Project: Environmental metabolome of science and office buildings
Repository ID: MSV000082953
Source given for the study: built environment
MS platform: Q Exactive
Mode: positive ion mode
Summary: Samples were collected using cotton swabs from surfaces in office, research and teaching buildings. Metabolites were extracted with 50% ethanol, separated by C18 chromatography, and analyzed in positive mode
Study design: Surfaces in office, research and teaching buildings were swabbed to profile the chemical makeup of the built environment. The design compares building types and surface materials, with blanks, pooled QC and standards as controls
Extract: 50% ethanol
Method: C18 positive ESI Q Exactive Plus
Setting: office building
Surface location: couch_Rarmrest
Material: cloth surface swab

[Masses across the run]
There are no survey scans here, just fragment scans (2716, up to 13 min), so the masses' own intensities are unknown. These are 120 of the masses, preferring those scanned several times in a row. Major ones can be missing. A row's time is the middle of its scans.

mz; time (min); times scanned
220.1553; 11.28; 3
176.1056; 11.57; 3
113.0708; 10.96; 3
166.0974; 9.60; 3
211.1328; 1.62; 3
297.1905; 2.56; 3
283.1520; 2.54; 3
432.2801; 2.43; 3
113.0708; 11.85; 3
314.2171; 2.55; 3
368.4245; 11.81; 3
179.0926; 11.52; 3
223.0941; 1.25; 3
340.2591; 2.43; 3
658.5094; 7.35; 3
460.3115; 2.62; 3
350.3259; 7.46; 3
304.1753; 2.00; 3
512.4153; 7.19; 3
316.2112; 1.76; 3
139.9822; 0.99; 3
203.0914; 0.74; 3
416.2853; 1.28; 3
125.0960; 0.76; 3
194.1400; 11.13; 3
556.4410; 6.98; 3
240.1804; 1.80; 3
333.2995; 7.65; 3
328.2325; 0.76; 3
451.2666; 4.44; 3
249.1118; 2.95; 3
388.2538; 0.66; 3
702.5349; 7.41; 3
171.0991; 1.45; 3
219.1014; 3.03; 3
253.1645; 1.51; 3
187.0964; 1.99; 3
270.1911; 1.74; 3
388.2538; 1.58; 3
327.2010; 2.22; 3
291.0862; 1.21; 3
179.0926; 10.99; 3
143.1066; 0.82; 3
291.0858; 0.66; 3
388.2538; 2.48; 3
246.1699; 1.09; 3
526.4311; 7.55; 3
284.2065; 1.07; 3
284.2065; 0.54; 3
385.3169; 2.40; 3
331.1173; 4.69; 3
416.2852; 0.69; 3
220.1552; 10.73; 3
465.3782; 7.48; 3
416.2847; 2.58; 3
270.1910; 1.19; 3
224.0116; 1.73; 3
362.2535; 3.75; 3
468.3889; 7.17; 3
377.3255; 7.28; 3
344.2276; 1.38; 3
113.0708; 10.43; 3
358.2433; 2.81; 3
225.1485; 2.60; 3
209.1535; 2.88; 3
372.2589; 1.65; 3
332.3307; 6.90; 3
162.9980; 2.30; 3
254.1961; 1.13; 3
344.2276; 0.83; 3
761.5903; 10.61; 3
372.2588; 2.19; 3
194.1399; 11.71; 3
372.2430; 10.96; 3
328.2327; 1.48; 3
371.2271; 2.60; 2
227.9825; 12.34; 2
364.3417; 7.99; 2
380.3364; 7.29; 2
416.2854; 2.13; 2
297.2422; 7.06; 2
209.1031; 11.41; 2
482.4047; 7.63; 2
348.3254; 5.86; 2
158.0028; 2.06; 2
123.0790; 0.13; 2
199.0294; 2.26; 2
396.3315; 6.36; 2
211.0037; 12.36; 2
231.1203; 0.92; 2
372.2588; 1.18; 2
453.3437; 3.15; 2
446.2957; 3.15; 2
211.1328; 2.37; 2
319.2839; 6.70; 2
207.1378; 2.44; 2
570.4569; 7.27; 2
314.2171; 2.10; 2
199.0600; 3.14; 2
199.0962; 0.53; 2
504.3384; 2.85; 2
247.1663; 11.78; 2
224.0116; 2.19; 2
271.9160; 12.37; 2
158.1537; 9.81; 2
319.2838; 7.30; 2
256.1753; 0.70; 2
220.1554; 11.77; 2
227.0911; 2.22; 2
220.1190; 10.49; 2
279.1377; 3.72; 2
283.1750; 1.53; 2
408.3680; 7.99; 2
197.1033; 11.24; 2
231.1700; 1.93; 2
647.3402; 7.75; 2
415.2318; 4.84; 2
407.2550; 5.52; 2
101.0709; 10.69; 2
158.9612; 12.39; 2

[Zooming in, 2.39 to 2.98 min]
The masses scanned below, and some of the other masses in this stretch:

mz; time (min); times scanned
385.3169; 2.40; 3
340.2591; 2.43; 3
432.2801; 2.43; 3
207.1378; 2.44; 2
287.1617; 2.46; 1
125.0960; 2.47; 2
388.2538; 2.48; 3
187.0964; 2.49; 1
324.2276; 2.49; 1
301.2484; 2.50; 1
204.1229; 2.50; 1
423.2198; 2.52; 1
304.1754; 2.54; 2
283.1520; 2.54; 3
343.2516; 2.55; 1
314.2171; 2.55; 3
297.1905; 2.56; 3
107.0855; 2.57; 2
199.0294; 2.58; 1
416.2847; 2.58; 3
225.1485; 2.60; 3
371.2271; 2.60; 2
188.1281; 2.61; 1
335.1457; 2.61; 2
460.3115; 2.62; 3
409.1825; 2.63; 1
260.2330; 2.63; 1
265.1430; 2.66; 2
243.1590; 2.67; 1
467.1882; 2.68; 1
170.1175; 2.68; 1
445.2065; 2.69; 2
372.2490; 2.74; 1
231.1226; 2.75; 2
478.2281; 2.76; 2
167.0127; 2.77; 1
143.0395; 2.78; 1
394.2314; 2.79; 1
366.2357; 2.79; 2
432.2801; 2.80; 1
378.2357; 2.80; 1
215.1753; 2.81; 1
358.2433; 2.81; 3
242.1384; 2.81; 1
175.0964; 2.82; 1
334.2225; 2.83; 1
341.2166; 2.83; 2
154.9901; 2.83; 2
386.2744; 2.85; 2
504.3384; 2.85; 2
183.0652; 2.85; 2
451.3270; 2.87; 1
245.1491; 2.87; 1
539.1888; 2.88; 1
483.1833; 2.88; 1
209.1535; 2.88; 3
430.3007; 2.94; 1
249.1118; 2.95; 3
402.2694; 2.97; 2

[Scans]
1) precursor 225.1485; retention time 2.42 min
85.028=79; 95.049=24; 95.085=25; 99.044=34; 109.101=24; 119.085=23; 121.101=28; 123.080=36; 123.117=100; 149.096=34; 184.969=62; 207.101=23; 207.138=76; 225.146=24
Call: Ion formula C13H21O3+; adduct and structure open. Confidence 1.00.
Fragment ions: 85.028 = C4H5O2+ | 95.049 = C6H7O+ | 95.085 = C7H11+ | 99.044 = C5H7O2+ | 109.101 = C8H13+ | 119.085 = C9H11+ | 121.101 = C9H13+ | 123.080 = C8H11O+ | 123.117 = C9H15+ | 149.096 = C10H13O+ (loss of C3H8O2) | 207.138 = C13H19O2+ (loss of H2O) | 225.146 = C13H21O3+ (precursor)

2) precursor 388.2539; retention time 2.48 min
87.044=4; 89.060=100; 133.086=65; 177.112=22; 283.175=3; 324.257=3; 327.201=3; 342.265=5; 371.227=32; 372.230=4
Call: Best structure, with high confidence: Octaethylene glycol, OCCOCCOCCOCCOCCOCCOCCOCCO (C16H34O9, [M+NH4]+). Confidence 0.90. Class: Organooxygen compounds.
Fragment ions: 87.044 = C4H7O2+ | 89.060 = C4H9O2+ (*CCOCCO) | 133.086 = C6H13O3+ (*CCOCCOCCO) | 177.112 = C8H17O4+ (*CCOCCOCCOCCO) | 371.227 = C16H35O9+ (loss of NH3)
Candidates for C16H34O9 [M+NH4]+, with the chance of each: Octaethylene glycol, OCCOCCOCCOCCOCCOCCOCCOCCO (0.90) | something else (0.10)

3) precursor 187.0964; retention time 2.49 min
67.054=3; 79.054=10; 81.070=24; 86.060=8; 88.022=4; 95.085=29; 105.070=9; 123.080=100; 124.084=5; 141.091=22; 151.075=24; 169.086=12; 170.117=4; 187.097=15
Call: Ion formula C9H15O4+; adduct and structure open. Confidence 1.00.
Fragment ions: 79.054 = C6H7+ | 81.070 = C6H9+ | 95.085 = C7H11+ (loss of C2H4O4) | 105.070 = C8H9+ | 123.080 = C8H11O+ (loss of CH2O2 + H2O) | 141.091 = C8H13O2+ (loss of CH2O2) | 151.075 = C9H11O2+ (loss of 2 H2O) | 169.086 = C9H13O3+ (loss of H2O) | 187.097 = C9H15O4+ (precursor)

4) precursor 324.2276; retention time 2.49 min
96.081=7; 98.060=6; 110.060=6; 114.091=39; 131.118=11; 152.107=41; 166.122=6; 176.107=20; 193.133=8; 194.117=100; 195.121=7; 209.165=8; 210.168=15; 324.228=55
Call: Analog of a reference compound (CC(=O)NCCCCNCc1ccco1); mass difference +113.0841, +C6H11NO. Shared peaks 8, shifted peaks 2. So [M+H]+ of C17H29N3O3. The formula is firmer than the structure.
Fragment ions: 98.060 = C5H8NO+ | 110.060 = C6H8NO+ | 114.091 = C6H12NO+ | 131.118 = C6H15N2O+ | 152.107 = C9H14NO+ | 166.122 = C10H16NO+ | 193.133 = C11H17N2O+ | 194.117 = C11H16NO2+ | 324.228 = C17H30N3O3+ (precursor)

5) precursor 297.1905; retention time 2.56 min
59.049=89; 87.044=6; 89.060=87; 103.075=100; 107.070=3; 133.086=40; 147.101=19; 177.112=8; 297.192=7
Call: Ion formula C13H29O7+; adduct and structure open. Confidence 1.00.
Fragment ions: 59.049 = C3H7O+ | 87.044 = C4H7O2+ | 89.060 = C4H9O2+ | 103.075 = C5H11O2+ | 133.086 = C6H13O3+ | 147.101 = C7H15O3+ | 177.112 = C8H17O4+ | 297.192 = C13H29O7+ (precursor)

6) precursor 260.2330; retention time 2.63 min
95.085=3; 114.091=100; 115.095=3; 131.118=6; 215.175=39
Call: C13H30N3O2+; most likely C13H26N2O2 as [M+NH4]+. No structure assigned. Confidence 0.72.
Fragment ions: 114.091 = C6H12NO+ | 131.118 = C6H15N2O+ | 215.175 = C11H23N2O2+ (loss of C2H7N)

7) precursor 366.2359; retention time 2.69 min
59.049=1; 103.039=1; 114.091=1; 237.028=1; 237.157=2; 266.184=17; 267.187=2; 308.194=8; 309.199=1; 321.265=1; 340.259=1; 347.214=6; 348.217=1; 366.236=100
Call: Tentative composition C17H33N3NaO4+. Confidence 0.73.
Fragment ions: 59.049 = C3H7O+ | 103.039 = C4H7O3+ | 114.091 = C6H12NO+ | 237.157 = C11H22N2NaO2+ | 266.184 = C12H25N3NaO2+ | 308.194 = C14H27N3NaO3+ (loss of C3H6O) | 366.236 = C17H33N3NaO4+ (precursor)

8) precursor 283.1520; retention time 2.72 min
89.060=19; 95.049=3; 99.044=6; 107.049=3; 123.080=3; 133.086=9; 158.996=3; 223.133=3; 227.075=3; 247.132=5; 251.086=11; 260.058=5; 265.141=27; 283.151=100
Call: Precursor loses H2O to 265.141. Low-mass fragments fit 133.086 C6H13O3+, 123.080 C8H11O+, 107.049 C7H7O+, 99.044 C5H7O2+, 95.049 C6H7O+, 89.060 C4H9O2+.

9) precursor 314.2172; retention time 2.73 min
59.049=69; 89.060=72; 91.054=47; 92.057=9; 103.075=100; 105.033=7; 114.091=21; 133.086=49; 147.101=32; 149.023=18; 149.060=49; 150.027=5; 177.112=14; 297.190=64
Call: Ion formula C13H32NO7+; adduct and structure open. Confidence 1.00. Class: Organooxygen compounds.
Fragment ions: 59.049 = C3H7O+ | 89.060 = C4H9O2+ | 91.054 = C7H7+ | 103.075 = C5H11O2+ | 105.033 = C7H5O+ | 133.086 = C6H13O3+ | 147.101 = C7H15O3+ | 149.060 = C9H9O2+ | 297.190 = C13H29O7+ (loss of NH3)

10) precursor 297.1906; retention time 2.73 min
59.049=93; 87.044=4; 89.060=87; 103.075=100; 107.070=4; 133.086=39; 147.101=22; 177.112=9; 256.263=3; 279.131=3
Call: [M+H]+ of C13H28O7; best candidate, uncertain: hexaethylene glycol monomethyl ether, COCCOCCOCCOCCOCCOCCO. Confidence 0.70.
Fragment ions: 59.049 = C3H7O+ | 87.044 = C4H7O2+ | 89.060 = C4H9O2+ | 103.075 = C5H11O2+ | 133.086 = C6H13O3+ | 147.101 = C7H15O3+ | 177.112 = C8H17O4+
Candidates for C13H28O7 [M+H]+, with the chance of each: hexaethylene glycol monomethyl ether, COCCOCCOCCOCCOCCOCCO (0.70) | something else (0.30)

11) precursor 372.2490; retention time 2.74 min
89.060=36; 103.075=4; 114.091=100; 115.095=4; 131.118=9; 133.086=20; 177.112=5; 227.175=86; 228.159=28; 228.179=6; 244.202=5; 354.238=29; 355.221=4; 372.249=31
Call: Tentative composition C18H34N3O5+. Confidence 0.76.
Fragment ions: 114.091 = C6H12NO+ | 131.118 = C6H15N2O+ | 227.175 = C12H23N2O2+ | 228.159 = C12H22NO3+ | 244.202 = C12H26N3O2+ | 354.238 = C18H32N3O4+ (loss of H2O) | 355.221 = C18H31N2O5+ (loss of NH3) | 372.249 = C18H34N3O5+ (precursor)

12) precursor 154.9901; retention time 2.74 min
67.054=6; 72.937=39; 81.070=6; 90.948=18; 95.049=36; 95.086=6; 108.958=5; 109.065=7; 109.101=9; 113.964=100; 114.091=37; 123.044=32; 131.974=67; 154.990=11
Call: Probably not a sample metabolite as such: iron adduct ion, FeC4H7N2O+. Confidence 0.93.

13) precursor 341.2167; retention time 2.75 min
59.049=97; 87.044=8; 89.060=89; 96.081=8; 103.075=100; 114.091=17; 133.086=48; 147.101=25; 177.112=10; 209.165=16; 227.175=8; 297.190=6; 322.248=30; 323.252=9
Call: [M+H]+ of C15H32O8; best candidate, uncertain: COCCOCCOCCOCCOCCOCCOCCO. Confidence 0.62.
Fragment ions: 59.049 = C3H7O+ | 87.044 = C4H7O2+ | 89.060 = C4H9O2+ | 103.075 = C5H11O2+ | 133.086 = C6H13O3+ | 147.101 = C7H15O3+ | 177.112 = C8H17O4+ | 297.190 = C13H29O7+ (loss of C2H4O)
Candidates for C15H32O8 [M+H]+, with the chance of each: COCCOCCOCCOCCOCCOCCOCCO (0.62) | something else (0.38)

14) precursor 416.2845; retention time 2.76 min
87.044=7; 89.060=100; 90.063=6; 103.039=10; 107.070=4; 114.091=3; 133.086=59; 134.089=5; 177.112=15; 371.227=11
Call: C18H42NO9+; most likely C18H38O9 as [M+NH4]+. No structure assigned. Confidence 0.83.
Fragment ions: 87.044 = C4H7O2+ | 89.060 = C4H9O2+ | 103.039 = C4H7O3+ | 133.086 = C6H13O3+ | 177.112 = C8H17O4+ | 371.227 = C16H35O9+ (loss of C2H7N)
Candidates for C18H38O9 [M+NH4]+, with the chance of each: 3,6,9,12,15,18,21,24-octaoxahexacosan-1-ol, CCOCCOCCOCCOCCOCCOCCOCCOCCO (0.41) | something else (0.59)

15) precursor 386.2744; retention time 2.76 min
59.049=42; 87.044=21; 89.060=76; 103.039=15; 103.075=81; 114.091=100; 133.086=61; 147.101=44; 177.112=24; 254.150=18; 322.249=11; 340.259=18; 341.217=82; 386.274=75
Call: Tentative composition C17H40NO8+. Confidence 0.59.
Fragment ions: 59.049 = C3H7O+ | 87.044 = C4H7O2+ | 89.060 = C4H9O2+ | 103.039 = C4H7O3+ | 103.075 = C5H11O2+ | 133.086 = C6H13O3+ | 147.101 = C7H15O3+ | 177.112 = C8H17O4+ | 341.217 = C15H33O8+ (loss of C2H7N) | 386.274 = C17H40NO8+ (precursor)

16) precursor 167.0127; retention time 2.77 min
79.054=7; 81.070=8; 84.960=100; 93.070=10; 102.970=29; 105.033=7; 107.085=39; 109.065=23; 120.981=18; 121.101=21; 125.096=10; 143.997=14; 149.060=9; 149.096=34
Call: Reads as inorganic or metal-containing ion. A better scan would help confirm this. Confidence 0.78.

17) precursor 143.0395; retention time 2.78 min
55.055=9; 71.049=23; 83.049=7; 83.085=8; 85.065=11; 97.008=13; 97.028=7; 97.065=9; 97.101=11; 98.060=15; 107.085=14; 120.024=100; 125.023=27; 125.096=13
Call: Low-mass fragments fit 98.060 C5H8NO+, 97.065 C6H9O+, 83.049 C5H7O+, 71.049 C4H7O+.

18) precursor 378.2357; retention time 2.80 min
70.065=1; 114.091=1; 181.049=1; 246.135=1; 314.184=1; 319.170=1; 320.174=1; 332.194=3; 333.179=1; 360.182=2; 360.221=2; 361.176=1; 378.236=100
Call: Tentative composition C18H33N3NaO4+. Confidence 0.61.
Fragment ions: 70.065 = C4H8N+ | 114.091 = C6H12NO+ | 181.049 = C9H9O4+ | 332.194 = C16H27N3NaO3+ (loss of C2H6O) | 333.179 = C16H26N2NaO4+ (loss of C2H7N) | 378.236 = C18H33N3NaO4+ (precursor)

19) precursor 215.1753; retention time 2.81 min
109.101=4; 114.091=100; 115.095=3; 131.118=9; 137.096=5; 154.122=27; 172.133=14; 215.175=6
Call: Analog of Ornithine-C5:0 (CCCCC(=O)NC(CCCN)C(=O)O); mass difference -1.9793, +CH2 -O. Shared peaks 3, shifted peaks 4. That gives C11H22N2O2 ([M+H]+). The link is tentative.
Fragment ions: 114.091 = C6H12NO+ | 131.118 = C6H15N2O+ (loss of C5H8O) | 154.122 = C9H16NO+ (loss of C2H7NO) | 215.175 = C11H23N2O2+ (precursor)

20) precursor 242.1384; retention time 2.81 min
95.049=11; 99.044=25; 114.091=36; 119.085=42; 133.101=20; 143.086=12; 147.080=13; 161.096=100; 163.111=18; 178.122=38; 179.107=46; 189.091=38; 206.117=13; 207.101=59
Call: Ion formula C12H20NO4+; adduct and structure open. Confidence 1.00.
Fragment ions: 95.049 = C6H7O+ | 99.044 = C5H7O2+ | 114.091 = C6H12NO+ | 119.085 = C9H11+ | 133.101 = C10H13+ | 143.086 = C11H11+ | 147.080 = C10H11O+ | 161.096 = C11H13O+ | 163.111 = C11H15O+ (loss of CH5NO3) | 178.122 = C11H16NO+ (loss of CH2O2 + H2O) | 179.107 = C11H15O2+ (loss of CH5NO2) | 189.091 = C12H13O2+ (loss of 2 H2O + NH3) | 206.117 = C12H16NO2+ (loss of 2 H2O) | 207.101 = C12H15O3+ (loss of H2O + NH3)

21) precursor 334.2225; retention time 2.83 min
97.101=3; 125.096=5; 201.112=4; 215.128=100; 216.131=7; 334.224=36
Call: C16H32NO6+; most likely C16H28O6 as [M+NH4]+. No structure assigned. Another ion of the same compound would help confirm this. Confidence 0.80.
Fragment ions: 125.096 = C8H13O+ | 215.128 = C11H19O4+ | 334.224 = C16H32NO6+ (precursor)

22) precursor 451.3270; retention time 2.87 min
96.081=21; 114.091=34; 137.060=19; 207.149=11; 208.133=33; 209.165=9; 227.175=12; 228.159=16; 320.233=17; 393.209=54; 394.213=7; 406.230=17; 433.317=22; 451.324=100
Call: Comes out with scan 19, and together they fit one molecule, C11H22N2O2, as [M+H]+ there and [2M+Na]+ here. Without that clue: Ion formula C24H43N4O4+; adduct and structure open. Confidence 0.99.
Fragment ions: 96.081 = C6H10N+ | 114.091 = C6H12NO+ | 137.060 = C8H9O2+ | 207.149 = C12H19N2O+ | 208.133 = C12H18NO2+ | 209.165 = C12H21N2O+ | 227.175 = C12H23N2O2+ | 228.159 = C12H22NO3+ | 320.233 = C18H30N3O2+ | 433.317 = C24H41N4O3+ (loss of H2O) | 451.324 = C24H43N4O4+ (precursor)
Candidates for C24H42N4O4 [M+H]+, with the chance of each: O=C1CCCCCNC(=O)CCCCCNC(=O)CCCCCNC(=O)CCC=CCN1 (in silico) (0.10) | something else (0.90)

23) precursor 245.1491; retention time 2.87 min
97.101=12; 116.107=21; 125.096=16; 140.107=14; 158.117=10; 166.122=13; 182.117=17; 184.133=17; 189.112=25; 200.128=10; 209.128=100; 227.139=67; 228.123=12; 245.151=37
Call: Ion formula C11H21N2O4+; adduct and structure open. Confidence 0.99.
Fragment ions: 97.101 = C7H13+ | 116.107 = C6H14NO+ | 125.096 = C8H13O+ | 140.107 = C8H14NO+ | 158.117 = C8H16NO2+ (loss of C3H5NO2) | 166.122 = C10H16NO+ (loss of CH5NO3) | 182.117 = C10H16NO2+ (loss of CH5NO2) | 184.133 = C10H18NO2+ (loss of CH3NO2) | 189.112 = C9H17O4+ (loss of C2H4N2) | 200.128 = C10H18NO3+ (loss of CH3NO) | 209.128 = C11H17N2O2+ (loss of 2 H2O) | 227.139 = C11H19N2O3+ (loss of H2O) | 228.123 = C11H18NO4+ (loss of NH3) | 245.151 = C11H21N2O4+ (precursor)

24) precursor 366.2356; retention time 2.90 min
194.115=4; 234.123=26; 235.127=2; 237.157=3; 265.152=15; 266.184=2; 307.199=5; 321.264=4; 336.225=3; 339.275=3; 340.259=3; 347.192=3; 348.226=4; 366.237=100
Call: Precursor loses H2O to 348.226, CH2O to 336.225.

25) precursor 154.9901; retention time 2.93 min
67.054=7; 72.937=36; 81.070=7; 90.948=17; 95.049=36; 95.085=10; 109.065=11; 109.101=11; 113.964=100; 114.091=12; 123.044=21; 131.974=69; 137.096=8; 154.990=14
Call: Probably not a sample metabolite as such: iron adduct ion, FeC4H7N2O+. Confidence 0.89.

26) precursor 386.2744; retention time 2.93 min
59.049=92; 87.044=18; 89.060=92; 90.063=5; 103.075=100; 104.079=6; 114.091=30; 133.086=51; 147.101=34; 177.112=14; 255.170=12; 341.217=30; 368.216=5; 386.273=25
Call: Ion formula C17H40NO8+; adduct and structure open. Confidence 1.00.
Fragment ions: 59.049 = C3H7O+ | 87.044 = C4H7O2+ | 89.060 = C4H9O2+ | 103.075 = C5H11O2+ | 133.086 = C6H13O3+ | 147.101 = C7H15O3+ | 177.112 = C8H17O4+ | 341.217 = C15H33O8+ (loss of C2H7N) | 386.273 = C17H40NO8+ (precursor)

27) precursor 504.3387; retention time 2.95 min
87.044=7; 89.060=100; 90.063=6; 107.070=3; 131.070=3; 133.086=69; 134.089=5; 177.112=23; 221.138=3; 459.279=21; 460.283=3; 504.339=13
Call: [M+NH4]+ of C22H46O11; best candidate, uncertain: CCOCCOCCOCCOCCOCCOCCOCCOCCOCCOCCO. Confidence 0.64.
Fragment ions: 87.044 = C4H7O2+ | 89.060 = C4H9O2+ | 133.086 = C6H13O3+ | 177.112 = C8H17O4+ | 459.279 = C20H43O11+ (loss of C2H7N) | 504.339 = C22H50NO11+ (precursor)
Candidates for C22H46O11 [M+NH4]+, with the chance of each: CCOCCOCCOCCOCCOCCOCCOCCOCCOCCOCCO (0.64) | OCCOCCOCCOCCOCCCCOCCOCCOCCOCCOCCO (0.03) | something else (0.33)

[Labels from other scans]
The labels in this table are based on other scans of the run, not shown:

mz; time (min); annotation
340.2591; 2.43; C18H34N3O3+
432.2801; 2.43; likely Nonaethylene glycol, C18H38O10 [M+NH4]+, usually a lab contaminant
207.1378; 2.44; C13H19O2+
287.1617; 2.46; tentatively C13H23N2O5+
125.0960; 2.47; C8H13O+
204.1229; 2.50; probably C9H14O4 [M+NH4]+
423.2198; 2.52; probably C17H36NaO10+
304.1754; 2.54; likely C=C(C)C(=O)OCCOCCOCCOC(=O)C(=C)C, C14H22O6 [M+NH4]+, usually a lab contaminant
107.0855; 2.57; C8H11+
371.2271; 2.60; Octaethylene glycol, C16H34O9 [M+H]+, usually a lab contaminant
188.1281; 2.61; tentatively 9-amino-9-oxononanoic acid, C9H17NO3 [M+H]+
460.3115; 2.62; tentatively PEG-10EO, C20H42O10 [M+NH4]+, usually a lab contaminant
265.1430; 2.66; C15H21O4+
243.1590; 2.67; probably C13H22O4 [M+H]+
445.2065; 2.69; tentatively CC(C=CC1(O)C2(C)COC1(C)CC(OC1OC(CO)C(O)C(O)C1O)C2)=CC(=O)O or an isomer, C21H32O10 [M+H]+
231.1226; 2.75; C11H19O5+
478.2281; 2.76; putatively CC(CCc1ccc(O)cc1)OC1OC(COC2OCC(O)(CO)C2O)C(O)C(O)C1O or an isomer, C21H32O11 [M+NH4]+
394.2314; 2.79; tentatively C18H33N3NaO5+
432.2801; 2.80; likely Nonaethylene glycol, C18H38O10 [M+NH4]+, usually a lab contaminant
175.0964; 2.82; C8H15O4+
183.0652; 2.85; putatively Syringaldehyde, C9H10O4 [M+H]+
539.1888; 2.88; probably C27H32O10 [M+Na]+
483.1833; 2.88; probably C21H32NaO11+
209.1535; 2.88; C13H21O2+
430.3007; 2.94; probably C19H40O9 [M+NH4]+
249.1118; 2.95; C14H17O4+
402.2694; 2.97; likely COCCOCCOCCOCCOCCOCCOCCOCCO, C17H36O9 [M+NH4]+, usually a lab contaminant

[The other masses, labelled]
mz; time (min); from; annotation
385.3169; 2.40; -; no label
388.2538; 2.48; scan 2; Octaethylene glycol, C16H34O9 [M+NH4]+, usually a lab contaminant
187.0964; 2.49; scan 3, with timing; probably [M+H]+ of the molecule that gives 204.1229 (C9H14O4)
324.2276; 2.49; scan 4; probably C17H29N3O3 [M+H]+
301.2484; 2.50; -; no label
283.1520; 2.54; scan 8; no label
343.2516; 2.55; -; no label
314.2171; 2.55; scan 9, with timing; probably [M+NH4]+ of the molecule that gives 297.1905 (tentatively hexaethylene glycol monomethyl ether), usually a lab contaminant
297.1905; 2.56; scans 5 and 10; tentatively hexaethylene glycol monomethyl ether, C13H28O7 [M+H]+, usually a lab contaminant
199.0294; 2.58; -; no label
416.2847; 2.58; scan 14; probably C18H38O9 [M+NH4]+, in a PEG-type series, so probably a contaminant
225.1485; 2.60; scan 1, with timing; probably [M+H-H2O]+ of the molecule that gives 243.1590 (C13H22O4)
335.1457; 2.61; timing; probably [M+K]+ of the molecule that gives 297.1905 (tentatively hexaethylene glycol monomethyl ether), usually a lab contaminant
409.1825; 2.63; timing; probably [M+K]+ of the molecule that gives 371.2271 (Octaethylene glycol), usually a lab contaminant
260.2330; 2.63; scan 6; probably C13H26N2O2 [M+NH4]+
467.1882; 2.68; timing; probably [M+Na]+ of the molecule that gives 445.2065 (C21H32O10)
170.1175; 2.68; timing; probably [M+H-H2O]+ of the molecule that gives 188.1281 (tentatively 9-amino-9-oxononanoic acid)
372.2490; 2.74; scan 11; tentatively C18H34N3O5+
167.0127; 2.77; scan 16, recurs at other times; probably an inorganic or metal-containing ion (perhaps background, or a peak's tail)
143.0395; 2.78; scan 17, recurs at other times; no label (perhaps background, or a peak's tail)
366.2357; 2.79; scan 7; tentatively C17H33N3NaO4+
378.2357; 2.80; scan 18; tentatively C18H33N3NaO4+
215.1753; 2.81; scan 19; probably C11H22N2O2 [M+H]+
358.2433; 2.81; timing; probably [M+NH4]+ of the molecule that gives 341.2166 (tentatively COCCOCCOCCOCCOCCOCCOCCO), usually a lab contaminant
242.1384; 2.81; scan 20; C12H20NO4+
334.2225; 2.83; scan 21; probably C16H28O6 [M+NH4]+
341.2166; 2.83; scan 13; tentatively COCCOCCOCCOCCOCCOCCOCCO, C15H32O8 [M+H]+, usually a lab contaminant
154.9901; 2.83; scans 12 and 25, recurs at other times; probably an iron adduct ion (perhaps background, or a peak's tail)
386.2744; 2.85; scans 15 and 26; tentatively C17H40NO8+
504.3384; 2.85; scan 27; tentatively CCOCCOCCOCCOCCOCCOCCOCCOCCOCCOCCO, C22H46O11 [M+NH4]+, usually a lab contaminant
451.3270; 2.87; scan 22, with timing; C24H43N4O4+, though it may just be [2M+Na]+ of the molecule that gives 215.1753 (C11H22N2O2)
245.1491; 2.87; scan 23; C11H21N2O4+

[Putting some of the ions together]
- At 2.50 min, 2 masses probably come from one molecule, C9H14O4: 204.1229 [M+NH4]+ and 187.0964 [M+H]+.
- At 2.56 min, 3 masses probably come from one molecule, tentatively hexaethylene glycol monomethyl ether (C13H28O7), usually a lab contaminant: 297.1905 [M+H]+, 314.2171 [M+NH4]+ and 335.1457 [M+K]+.
- At 2.60 min, 2 masses probably come from one molecule, Octaethylene glycol (C16H34O9), usually a lab contaminant: 371.2271 [M+H]+ and 409.1825 [M+K]+.
- At 2.61 min, 2 masses probably come from one molecule, tentatively 9-amino-9-oxononanoic acid (C9H17NO3): 188.1281 [M+H]+ and 170.1175 [M+H-H2O]+.
- At 2.67 min, 2 masses probably come from one molecule, C13H22O4: 243.1590 [M+H]+ and 225.1485 [M+H-H2O]+.
- At 2.69 min, 2 masses probably come from one molecule, tentatively CC(C=CC1(O)C2(C)COC1(C)CC(OC1OC(CO)C(O)C(O)C1O)C2)=CC(=O)O or an isomer (C21H32O10): 445.2065 [M+H]+ and 467.1882 [M+Na]+.
- At 2.83 min, 2 masses probably come from one molecule, tentatively COCCOCCOCCOCCOCCOCCOCCO (C15H32O8), usually a lab contaminant: 341.2166 [M+H]+ and 358.2433 [M+NH4]+.